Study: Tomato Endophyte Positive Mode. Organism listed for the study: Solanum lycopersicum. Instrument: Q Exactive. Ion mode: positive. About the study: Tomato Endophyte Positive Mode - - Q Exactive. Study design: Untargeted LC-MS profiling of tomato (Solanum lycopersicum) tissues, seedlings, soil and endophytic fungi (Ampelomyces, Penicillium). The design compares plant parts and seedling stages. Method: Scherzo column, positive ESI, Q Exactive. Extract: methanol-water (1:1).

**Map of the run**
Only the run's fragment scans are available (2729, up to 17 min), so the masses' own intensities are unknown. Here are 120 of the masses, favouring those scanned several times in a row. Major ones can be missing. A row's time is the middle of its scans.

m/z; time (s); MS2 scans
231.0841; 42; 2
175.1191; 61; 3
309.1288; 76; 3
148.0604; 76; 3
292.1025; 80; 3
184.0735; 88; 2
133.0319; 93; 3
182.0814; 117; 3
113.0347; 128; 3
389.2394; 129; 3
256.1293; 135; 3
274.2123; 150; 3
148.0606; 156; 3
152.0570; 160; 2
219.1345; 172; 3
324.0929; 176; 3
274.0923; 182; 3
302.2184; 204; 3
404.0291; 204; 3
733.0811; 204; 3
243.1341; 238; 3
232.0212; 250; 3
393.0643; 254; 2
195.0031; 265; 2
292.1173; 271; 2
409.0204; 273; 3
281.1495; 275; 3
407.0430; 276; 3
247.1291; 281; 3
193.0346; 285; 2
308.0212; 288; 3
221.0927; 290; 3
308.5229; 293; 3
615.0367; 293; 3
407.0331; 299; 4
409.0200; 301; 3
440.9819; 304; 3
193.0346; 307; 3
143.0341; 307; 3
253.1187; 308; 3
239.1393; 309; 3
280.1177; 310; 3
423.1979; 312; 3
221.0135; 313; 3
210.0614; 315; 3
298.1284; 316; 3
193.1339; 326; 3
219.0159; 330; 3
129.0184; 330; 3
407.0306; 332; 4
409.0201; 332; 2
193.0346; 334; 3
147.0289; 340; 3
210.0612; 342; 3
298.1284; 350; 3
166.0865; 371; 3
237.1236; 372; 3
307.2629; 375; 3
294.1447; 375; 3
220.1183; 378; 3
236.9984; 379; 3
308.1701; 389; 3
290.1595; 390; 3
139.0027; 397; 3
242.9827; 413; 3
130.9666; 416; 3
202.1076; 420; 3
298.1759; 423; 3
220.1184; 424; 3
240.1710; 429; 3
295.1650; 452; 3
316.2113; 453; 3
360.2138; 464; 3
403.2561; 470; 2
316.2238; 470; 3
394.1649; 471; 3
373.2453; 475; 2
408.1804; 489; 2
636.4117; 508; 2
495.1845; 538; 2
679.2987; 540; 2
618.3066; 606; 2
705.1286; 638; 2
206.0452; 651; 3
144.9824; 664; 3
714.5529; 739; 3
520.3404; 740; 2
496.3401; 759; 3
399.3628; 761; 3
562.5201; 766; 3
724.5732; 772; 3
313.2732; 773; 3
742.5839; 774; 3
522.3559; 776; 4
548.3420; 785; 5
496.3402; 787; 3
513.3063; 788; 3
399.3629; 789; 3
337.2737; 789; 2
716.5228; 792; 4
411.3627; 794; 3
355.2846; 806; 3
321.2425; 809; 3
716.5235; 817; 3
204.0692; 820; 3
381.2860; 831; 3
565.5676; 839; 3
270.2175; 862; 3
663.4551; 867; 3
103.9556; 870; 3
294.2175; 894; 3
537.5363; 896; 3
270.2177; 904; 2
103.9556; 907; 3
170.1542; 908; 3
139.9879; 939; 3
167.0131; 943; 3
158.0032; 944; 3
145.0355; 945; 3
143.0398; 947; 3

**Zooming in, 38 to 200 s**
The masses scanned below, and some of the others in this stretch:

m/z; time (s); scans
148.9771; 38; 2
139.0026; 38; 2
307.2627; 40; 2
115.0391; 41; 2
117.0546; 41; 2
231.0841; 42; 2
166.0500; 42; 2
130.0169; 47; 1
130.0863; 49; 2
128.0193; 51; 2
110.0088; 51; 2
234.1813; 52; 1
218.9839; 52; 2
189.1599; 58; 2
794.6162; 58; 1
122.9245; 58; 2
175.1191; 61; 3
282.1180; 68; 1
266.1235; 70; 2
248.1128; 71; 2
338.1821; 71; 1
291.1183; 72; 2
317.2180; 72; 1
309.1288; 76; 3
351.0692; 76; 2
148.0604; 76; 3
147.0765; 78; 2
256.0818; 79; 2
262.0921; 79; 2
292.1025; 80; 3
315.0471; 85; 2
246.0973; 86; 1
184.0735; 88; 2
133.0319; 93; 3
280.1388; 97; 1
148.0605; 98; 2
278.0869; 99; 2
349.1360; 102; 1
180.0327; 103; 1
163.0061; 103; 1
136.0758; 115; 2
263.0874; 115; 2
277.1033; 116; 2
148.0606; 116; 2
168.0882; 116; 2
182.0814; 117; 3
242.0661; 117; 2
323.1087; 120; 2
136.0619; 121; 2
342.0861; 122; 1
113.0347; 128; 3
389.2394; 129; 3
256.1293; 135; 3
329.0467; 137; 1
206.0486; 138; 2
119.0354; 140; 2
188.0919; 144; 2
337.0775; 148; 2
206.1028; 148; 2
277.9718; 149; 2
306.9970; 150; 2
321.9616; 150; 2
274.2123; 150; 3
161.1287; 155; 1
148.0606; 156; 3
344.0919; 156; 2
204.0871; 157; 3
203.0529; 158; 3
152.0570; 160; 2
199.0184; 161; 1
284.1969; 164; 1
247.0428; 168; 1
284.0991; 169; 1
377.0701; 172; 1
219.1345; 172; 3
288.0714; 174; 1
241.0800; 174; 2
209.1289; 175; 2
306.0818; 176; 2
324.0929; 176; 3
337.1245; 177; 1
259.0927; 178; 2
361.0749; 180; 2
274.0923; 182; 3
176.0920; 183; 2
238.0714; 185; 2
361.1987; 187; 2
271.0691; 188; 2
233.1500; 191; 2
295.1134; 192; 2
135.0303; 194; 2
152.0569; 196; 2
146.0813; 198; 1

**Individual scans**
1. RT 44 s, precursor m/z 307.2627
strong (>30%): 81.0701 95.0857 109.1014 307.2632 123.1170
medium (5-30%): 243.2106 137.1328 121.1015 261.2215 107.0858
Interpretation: C20H35O2+; most likely C20H34O2 as [M+H]+. No structure assigned. Likely class: Fatty Acyls.
Assigned peaks:
307.2632 = C20H35O2+ (precursor)
261.2215 = C18H29O+ (loss of C2H6O)
243.2106 = C18H27+
137.1328 = C10H17+ (loss of C10H18O2)
123.1170 = C9H15+ (loss of C11H20O2)
121.1015 = C9H13+ (loss of C11H22O2)
109.1014 = C8H13+ (loss of C12H22O2)
107.0858 = C8H11+
95.0857 = C7H11+
81.0701 = C6H9+

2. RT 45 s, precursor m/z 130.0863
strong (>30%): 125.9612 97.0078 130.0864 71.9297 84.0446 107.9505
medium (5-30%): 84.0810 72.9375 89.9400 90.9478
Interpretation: C6H12NO2+; most likely C6H11NO2 as [M+H]+. No structure assigned. Some main peaks are unassigned, so the spectrum may be mixed.

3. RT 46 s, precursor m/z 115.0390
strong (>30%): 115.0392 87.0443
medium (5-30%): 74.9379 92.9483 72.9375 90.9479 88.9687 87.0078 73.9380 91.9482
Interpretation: C5H7O3+; most likely C5H6O3 as [M+H]+. No structure assigned.

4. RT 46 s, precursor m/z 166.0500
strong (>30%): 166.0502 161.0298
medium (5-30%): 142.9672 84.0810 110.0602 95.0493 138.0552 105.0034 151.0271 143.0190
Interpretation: C8H8NO3+; most likely C8H7NO3 as [M+H]+. No structure assigned.

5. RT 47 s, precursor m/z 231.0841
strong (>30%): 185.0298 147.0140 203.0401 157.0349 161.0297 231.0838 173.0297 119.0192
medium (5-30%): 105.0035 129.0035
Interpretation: Likely inorganic or metal-containing ion. This scan alone may not settle the call.

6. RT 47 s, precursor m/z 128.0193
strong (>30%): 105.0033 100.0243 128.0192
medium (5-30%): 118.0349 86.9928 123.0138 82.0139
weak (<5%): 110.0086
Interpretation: Probably not a sample metabolite as such: magnesium adduct ion, MgC3H6NO3+.

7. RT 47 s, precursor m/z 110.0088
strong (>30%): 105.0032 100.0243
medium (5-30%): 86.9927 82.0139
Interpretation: Probably not a sample metabolite as such: magnesium adduct ion, MgC3H4NO2+.

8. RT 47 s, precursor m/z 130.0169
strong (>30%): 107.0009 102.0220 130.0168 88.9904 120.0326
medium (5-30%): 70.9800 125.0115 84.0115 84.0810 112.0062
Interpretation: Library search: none. No formula scored well. Neutral losses: CO to 102.0220, CH2O2 to 84.0115.

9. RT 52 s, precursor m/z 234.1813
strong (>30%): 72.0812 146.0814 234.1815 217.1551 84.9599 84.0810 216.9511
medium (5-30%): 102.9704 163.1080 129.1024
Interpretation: C10H24N3O3+; most likely C10H23N3O3 as [M+H]+. No structure assigned. Likely class: Carboximidic acids and derivatives.
Chance of each structure for C10H23N3O3 [M+H]+:
0.10 NCCCCNCCCNC(=O)C(O)CO (in silico)
0.07 NCCCNCCCCNC(=O)C(O)CO (in silico)
0.83 not listed
Assigned peaks:
234.1815 = C10H24N3O3+ (precursor)
217.1551 = C10H21N2O3+ (loss of NH3)
163.1080 = C6H15N2O3+ (loss of C4H9N)
146.0814 = C6H12NO3+ (loss of C4H12N2)
129.1024 = C6H13N2O+ (loss of C4H11NO2)
84.0810 = C5H10N+ (loss of C5H14N2O3)
72.0812 = C4H10N+ (loss of C6H14N2O3)

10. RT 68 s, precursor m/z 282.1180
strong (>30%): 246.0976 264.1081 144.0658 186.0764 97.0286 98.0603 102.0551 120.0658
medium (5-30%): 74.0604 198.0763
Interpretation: C10H20NO8+; most likely C10H19NO8 as [M+H]+. No structure assigned.
Chance of each structure for C10H19NO8 [M+H]+:
0.09 CC(O)C(NCC1(O)OCC(O)C(O)C1O)C(=O)O
0.06 CC(O)C(NCC(=O)C(O)C(O)C(O)CO)C(=O)O
0.06 CC(O)C(NC(C=O)C(O)C(O)C(O)CO)C(=O)O (in silico)
0.04 N-(1-Deoxy-1-fructosyl)threonine, CC(O)C(NCC1(O)OC(CO)C(O)C1O)C(=O)O
0.75 not listed
Assigned peaks:
264.1081 = C10H18NO7+ (loss of H2O)
246.0976 = C10H16NO6+ (loss of 2 H2O)
198.0763 = C9H12NO4+
186.0764 = C8H12NO4+
144.0658 = C6H10NO3+ (loss of C4H10O5)
120.0658 = C4H10NO3+ (loss of C6H10O5)
102.0551 = C4H8NO2+ (loss of C6H12O6)
98.0603 = C5H8NO+ (loss of C5H12O7)
97.0286 = C5H5O2+
74.0604 = C3H8NO+

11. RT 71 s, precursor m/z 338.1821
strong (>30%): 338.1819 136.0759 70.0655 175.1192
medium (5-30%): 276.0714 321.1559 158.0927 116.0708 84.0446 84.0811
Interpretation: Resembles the [M+H]+ spectrum of 2-(2-amino-3-phenylpropanamido)-5-carbamimidamidopentanoic acid (NC(N)=NCCCC(NC(=O)C(N)Cc1ccccc1)C(=O)O, m/z 322.1874); the precursor differs by +O. (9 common, 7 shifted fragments) Formula C15H23N5O4, [M+H]+. The scaffold is a hypothesis.
Assigned peaks:
338.1819 = C15H24N5O4+ (precursor)
321.1559 = C15H21N4O4+ (loss of NH3)
175.1192 = C6H15N4O2+ (loss of C9H9NO2)
158.0927 = C6H12N3O2+ (loss of C9H12N2O2)
136.0759 = C8H10NO+
116.0708 = C5H10NO2+
70.0655 = C4H8N+

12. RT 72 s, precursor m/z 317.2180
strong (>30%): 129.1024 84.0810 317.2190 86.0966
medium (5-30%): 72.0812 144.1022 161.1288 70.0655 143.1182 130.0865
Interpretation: C14H29N4O4+; most likely C14H28N4O4 as [M+H]+. No structure assigned. Likely class: Polypeptides.
Assigned peaks:
317.2190 = C14H29N4O4+ (precursor)
161.1288 = C7H17N2O2+ (loss of C7H12N2O2)
144.1022 = C7H14NO2+ (loss of C7H15N3O2)
143.1182 = C7H15N2O+ (loss of C7H14N2O3)
130.0865 = C6H12NO2+ (loss of C8H17N3O2)
129.1024 = C6H13N2O+ (loss of C8H16N2O3)
86.0966 = C5H12N+
84.0810 = C5H10N+
72.0812 = C4H10N+
70.0655 = C4H8N+

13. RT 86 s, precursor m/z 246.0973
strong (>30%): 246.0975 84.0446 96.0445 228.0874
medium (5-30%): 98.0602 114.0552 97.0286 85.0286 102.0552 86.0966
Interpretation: Composition C10H16NO6+; not identified further.
Assigned peaks:
246.0975 = C10H16NO6+ (precursor)
228.0874 = C10H14NO5+ (loss of H2O)
114.0552 = C5H8NO2+ (loss of C5H8O4)
102.0552 = C4H8NO2+ (loss of C6H8O4)
98.0602 = C5H8NO+ (loss of C5H8O5)
97.0286 = C5H5O2+ (loss of C5H11NO4)
96.0445 = C5H6NO+ (loss of C5H10O5)
86.0966 = C5H12N+ (loss of C5H4O6)
85.0286 = C4H5O2+ (loss of C6H11NO4)
84.0446 = C4H6NO+ (loss of C6H10O5)

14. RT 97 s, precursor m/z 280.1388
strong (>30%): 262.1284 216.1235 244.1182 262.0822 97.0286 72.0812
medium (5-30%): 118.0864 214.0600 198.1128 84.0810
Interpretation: C11H22NO7+; most likely C11H21NO7 as [M+H]+. No structure assigned. Likely class: Carboxylic acids and derivatives.
Assigned peaks:
262.1284 = C11H20NO6+ (loss of H2O)
244.1182 = C11H18NO5+ (loss of 2 H2O)
216.1235 = C10H18NO4+ (loss of CH2O2 + H2O)
198.1128 = C10H16NO3+
118.0864 = C5H12NO2+ (loss of C6H10O5)
97.0286 = C5H5O2+
84.0810 = C5H10N+ (loss of C6H12O7)
72.0812 = C4H10N+

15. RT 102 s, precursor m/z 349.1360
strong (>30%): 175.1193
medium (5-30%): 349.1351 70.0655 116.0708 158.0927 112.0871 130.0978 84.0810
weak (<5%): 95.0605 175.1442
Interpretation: C12H21N4O8+; most likely C12H20N4O8 as [M+H]+. No structure assigned.
Chance of each structure for C12H20N4O8 [M+H]+:
0.18 N=C(N)NCCCC(NC(=O)C(O)(CC(=O)O)CC(=O)O)C(=O)O
0.04 NC(N)=NCCCC(N)C(=O)OC(=O)CC(O)(CC(=O)O)C(=O)O
0.03 N2-(2-Carboxymethyl-2-hydroxysuccinoyl)arginine, COC(=O)C(O)(CC(=O)O)C(=O)NC(CCCNC(=N)N)C(=O)O
0.75 not listed
Assigned peaks:
349.1351 = C12H21N4O8+ (precursor)
175.1442 = C8H19N2O2+ (loss of C4H2N2O6)
175.1193 = C6H15N4O2+ (loss of C6H6O6)
158.0927 = C6H12N3O2+ (loss of C6H9NO6)
130.0978 = C5H12N3O+
116.0708 = C5H10NO2+
112.0871 = C5H10N3+
95.0605 = C5H7N2+
84.0810 = C5H10N+
70.0655 = C4H8N+

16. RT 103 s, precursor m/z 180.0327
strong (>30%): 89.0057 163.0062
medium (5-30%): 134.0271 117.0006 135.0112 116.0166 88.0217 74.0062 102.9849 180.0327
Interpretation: Putatively S-carboxymethyl-l-cysteine (C5H9NO4S, [M+H]+): NC(CSCC(=O)O)C(=O)O.
Assigned peaks:
180.0327 = C5H10NO4S+ (precursor)
163.0062 = C5H7O4S+ (loss of NH3)
135.0112 = C4H7O3S+ (loss of CH3NO)
134.0271 = C4H8NO2S+ (loss of CH2O2)
117.0006 = C4H5O2S+ (loss of CH5NO2)
116.0166 = C4H6NOS+ (loss of CH2O2 + H2O)
102.9849 = C3H3O2S+ (loss of C2H7NO2)
89.0057 = C3H5OS+ (loss of C2H5NO3)
88.0217 = C3H6NS+ (loss of C2H4O4)
74.0062 = C2H4NS+ (loss of C3H6O4)

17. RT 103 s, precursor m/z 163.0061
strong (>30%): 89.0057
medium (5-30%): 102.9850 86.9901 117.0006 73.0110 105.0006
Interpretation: Appears at about the same time as scan 16, and the two masses fit one molecule, C5H9NO4S, as [M+H]+ there and [M+H-NH3]+ here. So this ion is probably C5H7O4S+.
Assigned peaks:
117.0006 = C4H5O2S+ (loss of CH2O2)
105.0006 = C3H5O2S+ (loss of C2H2O2)
102.9850 = C3H3O2S+ (loss of C2H4O2)
89.0057 = C3H5OS+ (loss of C2H2O3)
86.9901 = C3H3OS+ (loss of C2H4O3)
73.0110 = C3H5S+ (loss of C2H2O4)

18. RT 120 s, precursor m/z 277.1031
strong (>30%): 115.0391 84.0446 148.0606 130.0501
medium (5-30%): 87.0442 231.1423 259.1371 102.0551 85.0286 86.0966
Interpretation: Ion C10H17N2O7+; neutral C10H16N2O7, RDBE 4; structure open.
Assigned peaks:
148.0606 = C5H10NO4+ (loss of C5H7NO3)
130.0501 = C5H8NO3+ (loss of C5H9NO4)
115.0391 = C5H7O3+ (loss of C5H10N2O4)
102.0551 = C4H8NO2+ (loss of C6H9NO5)
87.0442 = C4H7O2+ (loss of C6H10N2O5)
86.0966 = C5H12N+ (loss of C5H5NO7)
85.0286 = C4H5O2+ (loss of C6H12N2O5)
84.0446 = C4H6NO+ (loss of C6H11NO6)

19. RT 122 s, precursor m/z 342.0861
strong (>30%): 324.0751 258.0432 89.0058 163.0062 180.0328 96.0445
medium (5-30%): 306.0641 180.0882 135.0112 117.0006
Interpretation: C11H20NO9S+; most likely C11H19NO9S as [M+H]+. No structure assigned. Likely class: Carboxylic acids and derivatives.
Chance of each structure for C11H19NO9S [M+H]+:
0.19 O=C(O)CSCC(NCC(=O)C(O)C(O)C(O)CO)C(=O)O (in silico)
0.81 not listed
Assigned peaks:
324.0751 = C11H18NO8S+ (loss of H2O)
306.0641 = C11H16NO7S+ (loss of 2 H2O)
258.0432 = C10H12NO5S+
180.0328 = C5H10NO4S+ (loss of C6H10O5)
163.0062 = C5H7O4S+ (loss of C6H13NO5)
135.0112 = C4H7O3S+
117.0006 = C4H5O2S+
96.0445 = C5H6NO+
89.0058 = C3H5OS+

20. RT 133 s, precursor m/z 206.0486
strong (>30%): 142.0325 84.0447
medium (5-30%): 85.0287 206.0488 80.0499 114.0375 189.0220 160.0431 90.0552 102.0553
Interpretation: C7H12NO4S+; most likely C7H11NO4S as [M+H]+. No structure assigned. Likely class: Carboxylic acids and derivatives.
Chance of each structure for C7H11NO4S [M+H]+:
0.15 4-[[(1R)-1-carboxy-2-sulfanylethyl]amino]but-2-enoic acid, O=C(O)C=CCNC(CS)C(=O)O
0.05 O=C(O)CCC1NC(C(=O)O)CS1 (in silico)
0.80 not listed
Assigned peaks:
206.0488 = C7H12NO4S+ (precursor)
189.0220 = C7H9O4S+ (loss of NH3)
160.0431 = C6H10NO2S+ (loss of CH2O2)
142.0325 = C6H8NOS+ (loss of CH2O2 + H2O)
114.0375 = C5H8NS+ (loss of C2H4O4)
102.0553 = C4H8NO2+ (loss of C3H4O2S)
90.0552 = C3H8NO2+ (loss of C4H4O2S)
85.0287 = C4H5O2+ (loss of C3H7NO2S)
84.0447 = C4H6NO+ (loss of C3H6O3S)
80.0499 = C5H6N+ (loss of C2H6O4S)

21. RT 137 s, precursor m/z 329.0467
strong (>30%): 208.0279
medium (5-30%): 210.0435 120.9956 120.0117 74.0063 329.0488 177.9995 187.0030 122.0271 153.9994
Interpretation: C9H17N2O7S2+; most likely C9H16N2O7S2 as [M+H]+. No structure assigned. Likely class: Carboxylic acids and derivatives.
Chance of each structure for C9H16N2O7S2 [M+H]+:
0.19 NC(CSSCC(NC(=O)C(O)CO)C(=O)O)C(=O)O
0.05 NC(CSSCC(N)C(=O)OCC(O)C(=O)O)C(=O)O (in silico)
0.76 not listed
Assigned peaks:
329.0488 = C9H17N2O7S2+ (precursor)
210.0435 = C6H12NO5S+ (loss of C3H5NO2S)
208.0279 = C6H10NO5S+ (loss of C3H7NO2S)
187.0030 = C2H7N2O6S+ (loss of C7H10OS)
177.9995 = C5H8NO2S2+ (loss of C4H9NO5)
122.0271 = C3H8NO2S+
120.9956 = C3H5O3S+
120.0117 = C3H6NO2S+
74.0063 = C2H4NS+

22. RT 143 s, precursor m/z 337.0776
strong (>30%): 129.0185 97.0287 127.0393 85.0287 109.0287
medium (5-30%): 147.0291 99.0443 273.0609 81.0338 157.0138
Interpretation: Composition C12H17O11+; not identified further.
Assigned peaks:
273.0609 = C11H13O8+ (loss of CH2O2 + H2O)
157.0138 = C6H5O5+ (loss of C6H12O6)
147.0291 = C5H7O5+ (loss of C7H10O6)
129.0185 = C5H5O4+
127.0393 = C6H7O3+
109.0287 = C6H5O2+
99.0443 = C5H7O2+
97.0287 = C5H5O2+
85.0287 = C4H5O2+
81.0338 = C5H5O+

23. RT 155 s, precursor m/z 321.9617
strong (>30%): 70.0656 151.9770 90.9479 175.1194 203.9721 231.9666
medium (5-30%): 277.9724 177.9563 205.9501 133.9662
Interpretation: Likely inorganic or metal-containing ion.

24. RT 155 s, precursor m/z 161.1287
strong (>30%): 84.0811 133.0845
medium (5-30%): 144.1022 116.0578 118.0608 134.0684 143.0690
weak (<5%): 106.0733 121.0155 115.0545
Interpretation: Composition C7H17N2O2+; not identified further. Likely class: Carboxylic acids and derivatives.
Assigned peaks:
144.1022 = C7H14NO2+ (loss of NH3)
84.0811 = C5H10N+ (loss of C2H7NO2)

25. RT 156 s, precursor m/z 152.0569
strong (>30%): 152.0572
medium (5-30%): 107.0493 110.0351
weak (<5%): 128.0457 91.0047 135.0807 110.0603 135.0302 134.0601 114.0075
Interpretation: Composition C5H6N5O+; not identified further.

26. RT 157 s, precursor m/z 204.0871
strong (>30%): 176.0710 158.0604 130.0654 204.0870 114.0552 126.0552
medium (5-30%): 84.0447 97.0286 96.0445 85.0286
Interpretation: Composition C8H14NO5+; not identified further. Some main peaks are unassigned, so the spectrum may be mixed.

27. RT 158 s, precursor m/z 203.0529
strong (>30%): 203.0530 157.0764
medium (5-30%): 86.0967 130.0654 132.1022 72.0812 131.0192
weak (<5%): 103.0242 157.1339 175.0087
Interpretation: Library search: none. No formula scored well. Fragments with one fitting formula: 157.0764 C10H9N2+, 130.0654 C9H8N+. Possible markers: 130.0654 (indole methylene).

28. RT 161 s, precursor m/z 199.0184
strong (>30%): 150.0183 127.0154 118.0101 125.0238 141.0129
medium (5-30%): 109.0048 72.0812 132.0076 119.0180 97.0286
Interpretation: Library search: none. No formula scored well. Fragments with one fitting formula: 125.0238 C6H5O3+, 97.0286 C5H5O2+.

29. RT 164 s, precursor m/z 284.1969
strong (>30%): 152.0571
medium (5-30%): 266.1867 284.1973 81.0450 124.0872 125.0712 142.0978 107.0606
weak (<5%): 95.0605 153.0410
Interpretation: Best ion formula, uncertain: C14H26N3O3+. This spectrum alone may not be enough to confirm it.

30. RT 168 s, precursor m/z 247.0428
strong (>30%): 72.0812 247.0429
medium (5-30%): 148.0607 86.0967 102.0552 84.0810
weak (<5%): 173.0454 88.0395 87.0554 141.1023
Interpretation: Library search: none. No formula scored well.

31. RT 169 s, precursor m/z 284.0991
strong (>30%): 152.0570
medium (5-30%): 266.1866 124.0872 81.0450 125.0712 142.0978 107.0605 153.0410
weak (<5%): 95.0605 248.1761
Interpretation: Likely Guanosine, Nc1nc2c(ncn2C2OC(CO)C(O)C2O)c(=O)[nH]1 or a close isomer (C10H13N5O5, [M+H]+).
Chance of each structure for C10H13N5O5 [M+H]+:
0.41 Guanosine, Nc1nc2c(ncn2C2OC(CO)C(O)C2O)c(=O)[nH]1
0.06 NC1=NC(=O)N=C2C1N=CN2C1OC(CO)C(O)C1O
0.04 Nc1nc2c(ncn2C2(O)COC(CO)C2O)c(=O)[nH]1
0.49 not listed
Assigned peaks:
153.0410 = C5H5N4O2+ (loss of C5H9NO3)
152.0570 = C5H6N5O+ (loss of C5H8O4)
142.0978 = C6H12N3O+ (loss of C4H2N2O4)
125.0712 = C6H9N2O+ (loss of C4H5N3O4)
124.0872 = C6H10N3+ (loss of C4H4N2O5)
107.0605 = C6H7N2+ (loss of C4H7N3O5)
81.0450 = C4H5N2+

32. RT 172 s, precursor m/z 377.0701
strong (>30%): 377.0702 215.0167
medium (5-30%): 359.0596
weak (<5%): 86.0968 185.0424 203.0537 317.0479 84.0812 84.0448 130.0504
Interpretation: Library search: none. No formula scored well. Neutral losses: H2O to 359.0596, C6H10O5 to 215.0167. Fragments with one fitting formula: 86.0968 C5H12N+, 84.0812 C5H10N+, 84.0448 C4H6NO+.

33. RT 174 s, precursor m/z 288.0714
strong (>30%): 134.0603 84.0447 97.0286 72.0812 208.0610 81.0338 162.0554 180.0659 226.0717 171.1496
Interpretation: Formula only (level 4): ion C11H14NO8+; adduct uncertain.
Assigned peaks:
226.0717 = C10H12NO5+ (loss of CH2O3)
208.0610 = C10H10NO4+ (loss of CH4O4)
180.0659 = C9H10NO3+ (loss of C2H4O5)
162.0554 = C9H8NO2+ (loss of C2H6O6)
134.0603 = C8H8NO+ (loss of C3H6O7)
97.0286 = C5H5O2+ (loss of C6H9NO6)
84.0447 = C4H6NO+
81.0338 = C5H5O+
72.0812 = C4H10N+

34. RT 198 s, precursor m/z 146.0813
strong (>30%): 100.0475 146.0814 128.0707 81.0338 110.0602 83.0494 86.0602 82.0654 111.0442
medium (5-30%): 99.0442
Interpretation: Composition C6H12NO3+; not identified further.
Assigned peaks:
146.0814 = C6H12NO3+ (precursor)
128.0707 = C6H10NO2+ (loss of H2O)
111.0442 = C6H7O2+ (loss of H2O + NH3)
110.0602 = C6H8NO+ (loss of 2 H2O)
99.0442 = C5H7O2+ (loss of CH5NO)
86.0602 = C4H8NO+ (loss of C2H4O2)
83.0494 = C5H7O+ (loss of CH5NO2)
82.0654 = C5H8N+ (loss of CH2O2 + H2O)
81.0338 = C5H5O+

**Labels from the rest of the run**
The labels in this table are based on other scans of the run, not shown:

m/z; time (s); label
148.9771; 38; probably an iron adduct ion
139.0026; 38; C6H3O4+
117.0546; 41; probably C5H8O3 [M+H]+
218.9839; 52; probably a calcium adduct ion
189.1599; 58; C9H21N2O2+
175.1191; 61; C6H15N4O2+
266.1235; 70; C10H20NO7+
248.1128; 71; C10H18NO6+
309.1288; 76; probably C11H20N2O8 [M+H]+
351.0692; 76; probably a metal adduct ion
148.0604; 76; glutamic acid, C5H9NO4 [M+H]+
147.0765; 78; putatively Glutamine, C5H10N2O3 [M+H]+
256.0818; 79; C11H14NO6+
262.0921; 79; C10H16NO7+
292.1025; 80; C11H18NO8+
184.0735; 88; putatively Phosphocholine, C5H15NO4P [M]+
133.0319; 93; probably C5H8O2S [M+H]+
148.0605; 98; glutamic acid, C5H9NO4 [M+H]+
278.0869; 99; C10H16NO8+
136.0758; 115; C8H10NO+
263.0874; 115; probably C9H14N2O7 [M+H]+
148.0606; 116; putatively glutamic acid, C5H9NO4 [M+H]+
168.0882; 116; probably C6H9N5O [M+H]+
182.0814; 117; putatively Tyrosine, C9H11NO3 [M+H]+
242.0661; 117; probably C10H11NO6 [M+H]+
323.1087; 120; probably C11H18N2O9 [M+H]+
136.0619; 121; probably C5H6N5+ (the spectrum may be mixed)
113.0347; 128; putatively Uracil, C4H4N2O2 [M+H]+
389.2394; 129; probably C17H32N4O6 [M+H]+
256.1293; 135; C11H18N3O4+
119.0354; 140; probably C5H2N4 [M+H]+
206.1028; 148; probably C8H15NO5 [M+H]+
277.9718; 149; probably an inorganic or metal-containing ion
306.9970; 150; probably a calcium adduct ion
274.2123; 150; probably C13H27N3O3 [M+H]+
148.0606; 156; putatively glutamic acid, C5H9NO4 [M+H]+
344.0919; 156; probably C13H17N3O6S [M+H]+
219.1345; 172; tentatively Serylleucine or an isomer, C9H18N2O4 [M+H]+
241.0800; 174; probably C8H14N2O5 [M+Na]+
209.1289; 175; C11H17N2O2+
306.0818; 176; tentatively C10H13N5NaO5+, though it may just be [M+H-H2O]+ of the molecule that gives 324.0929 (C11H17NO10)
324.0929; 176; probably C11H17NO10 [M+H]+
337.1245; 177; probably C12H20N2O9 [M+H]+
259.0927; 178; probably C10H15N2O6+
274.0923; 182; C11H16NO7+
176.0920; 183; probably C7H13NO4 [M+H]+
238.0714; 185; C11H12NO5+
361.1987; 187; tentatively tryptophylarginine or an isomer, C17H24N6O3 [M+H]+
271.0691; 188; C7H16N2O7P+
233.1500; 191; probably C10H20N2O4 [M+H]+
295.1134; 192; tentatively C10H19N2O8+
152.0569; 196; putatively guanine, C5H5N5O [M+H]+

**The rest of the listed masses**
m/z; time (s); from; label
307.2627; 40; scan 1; probably C20H34O2 [M+H]+
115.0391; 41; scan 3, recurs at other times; probably C5H6O3 [M+H]+ (perhaps background, or a peak's tail)
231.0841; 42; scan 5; probably an inorganic or metal-containing ion
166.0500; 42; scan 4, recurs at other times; probably C8H7NO3 [M+H]+ (perhaps background, or a peak's tail)
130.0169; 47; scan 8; unknown
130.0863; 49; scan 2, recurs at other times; probably C6H11NO2 [M+H]+ (the spectrum may be mixed) (perhaps background, or a peak's tail)
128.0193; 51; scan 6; probably a magnesium adduct ion
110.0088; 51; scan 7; probably a magnesium adduct ion
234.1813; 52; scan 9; probably C10H23N3O3 [M+H]+
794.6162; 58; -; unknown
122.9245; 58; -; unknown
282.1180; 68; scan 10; probably C10H19NO8 [M+H]+
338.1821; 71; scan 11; probably C15H23N5O4 [M+H]+
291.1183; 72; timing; probably [M+H-H2O]+ of the molecule that gives 309.1288 (C11H20N2O8)
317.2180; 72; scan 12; probably C14H28N4O4 [M+H]+
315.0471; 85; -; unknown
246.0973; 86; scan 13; C10H16NO6+
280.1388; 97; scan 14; probably C11H21NO7 [M+H]+
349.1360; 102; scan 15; probably C12H20N4O8 [M+H]+
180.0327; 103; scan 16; putatively S-carboxymethyl-l-cysteine, C5H9NO4S [M+H]+
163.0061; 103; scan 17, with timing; probably [M+H-NH3]+ of the molecule that gives 180.0327 (putatively S-carboxymethyl-l-cysteine)
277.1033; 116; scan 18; C10H17N2O7+
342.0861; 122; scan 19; probably C11H19NO9S [M+H]+
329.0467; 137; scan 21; probably C9H16N2O7S2 [M+H]+
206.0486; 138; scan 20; probably C7H11NO4S [M+H]+
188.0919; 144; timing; probably [M+H-H2O]+ of the molecule that gives 206.1028 (C8H15NO5)
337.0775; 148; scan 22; C12H17O11+
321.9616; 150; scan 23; probably an inorganic or metal-containing ion
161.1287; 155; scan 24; C7H17N2O2+
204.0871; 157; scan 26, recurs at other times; probably C8H14NO5+ (the spectrum may be mixed) (perhaps background, or a peak's tail)
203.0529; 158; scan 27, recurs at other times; unknown (perhaps background, or a peak's tail)
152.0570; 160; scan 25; probably C5H6N5O+
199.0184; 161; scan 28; unknown
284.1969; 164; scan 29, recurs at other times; tentatively C14H26N3O3+ (perhaps background, or a peak's tail)
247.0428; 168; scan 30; unknown
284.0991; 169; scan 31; likely Guanosine or an isomer, C10H13N5O5 [M+H]+
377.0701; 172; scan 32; unknown
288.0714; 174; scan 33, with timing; probably [M+H-2H2O]+ of the molecule that gives 324.0929 (C11H17NO10)
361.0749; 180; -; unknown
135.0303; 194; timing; probably [M+H-NH3]+ of the molecule that gives 152.0569 (putatively guanine)
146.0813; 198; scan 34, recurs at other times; C6H12NO3+ (perhaps background, or a peak's tail)

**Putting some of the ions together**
- At 76 s, 2 masses probably come from one molecule, C11H20N2O8: 309.1288 [M+H]+ and 291.1183 [M+H-H2O]+.
- At 103 s, 2 masses probably come from one molecule, putatively S-carboxymethyl-l-cysteine (C5H9NO4S): 180.0327 [M+H]+ and 163.0061 [M+H-NH3]+.
- At 148 s, 2 masses probably come from one molecule, C8H15NO5: 206.1028 [M+H]+ and 188.0919 [M+H-H2O]+.
- At 176 s, 2 masses probably come from one molecule, C11H17NO10: 324.0929 [M+H]+ and 288.0714 [M+H-2H2O]+.
- At 196 s, 2 masses probably come from one molecule, putatively guanine (C5H5N5O): 152.0569 [M+H]+ and 135.0303 [M+H-NH3]+.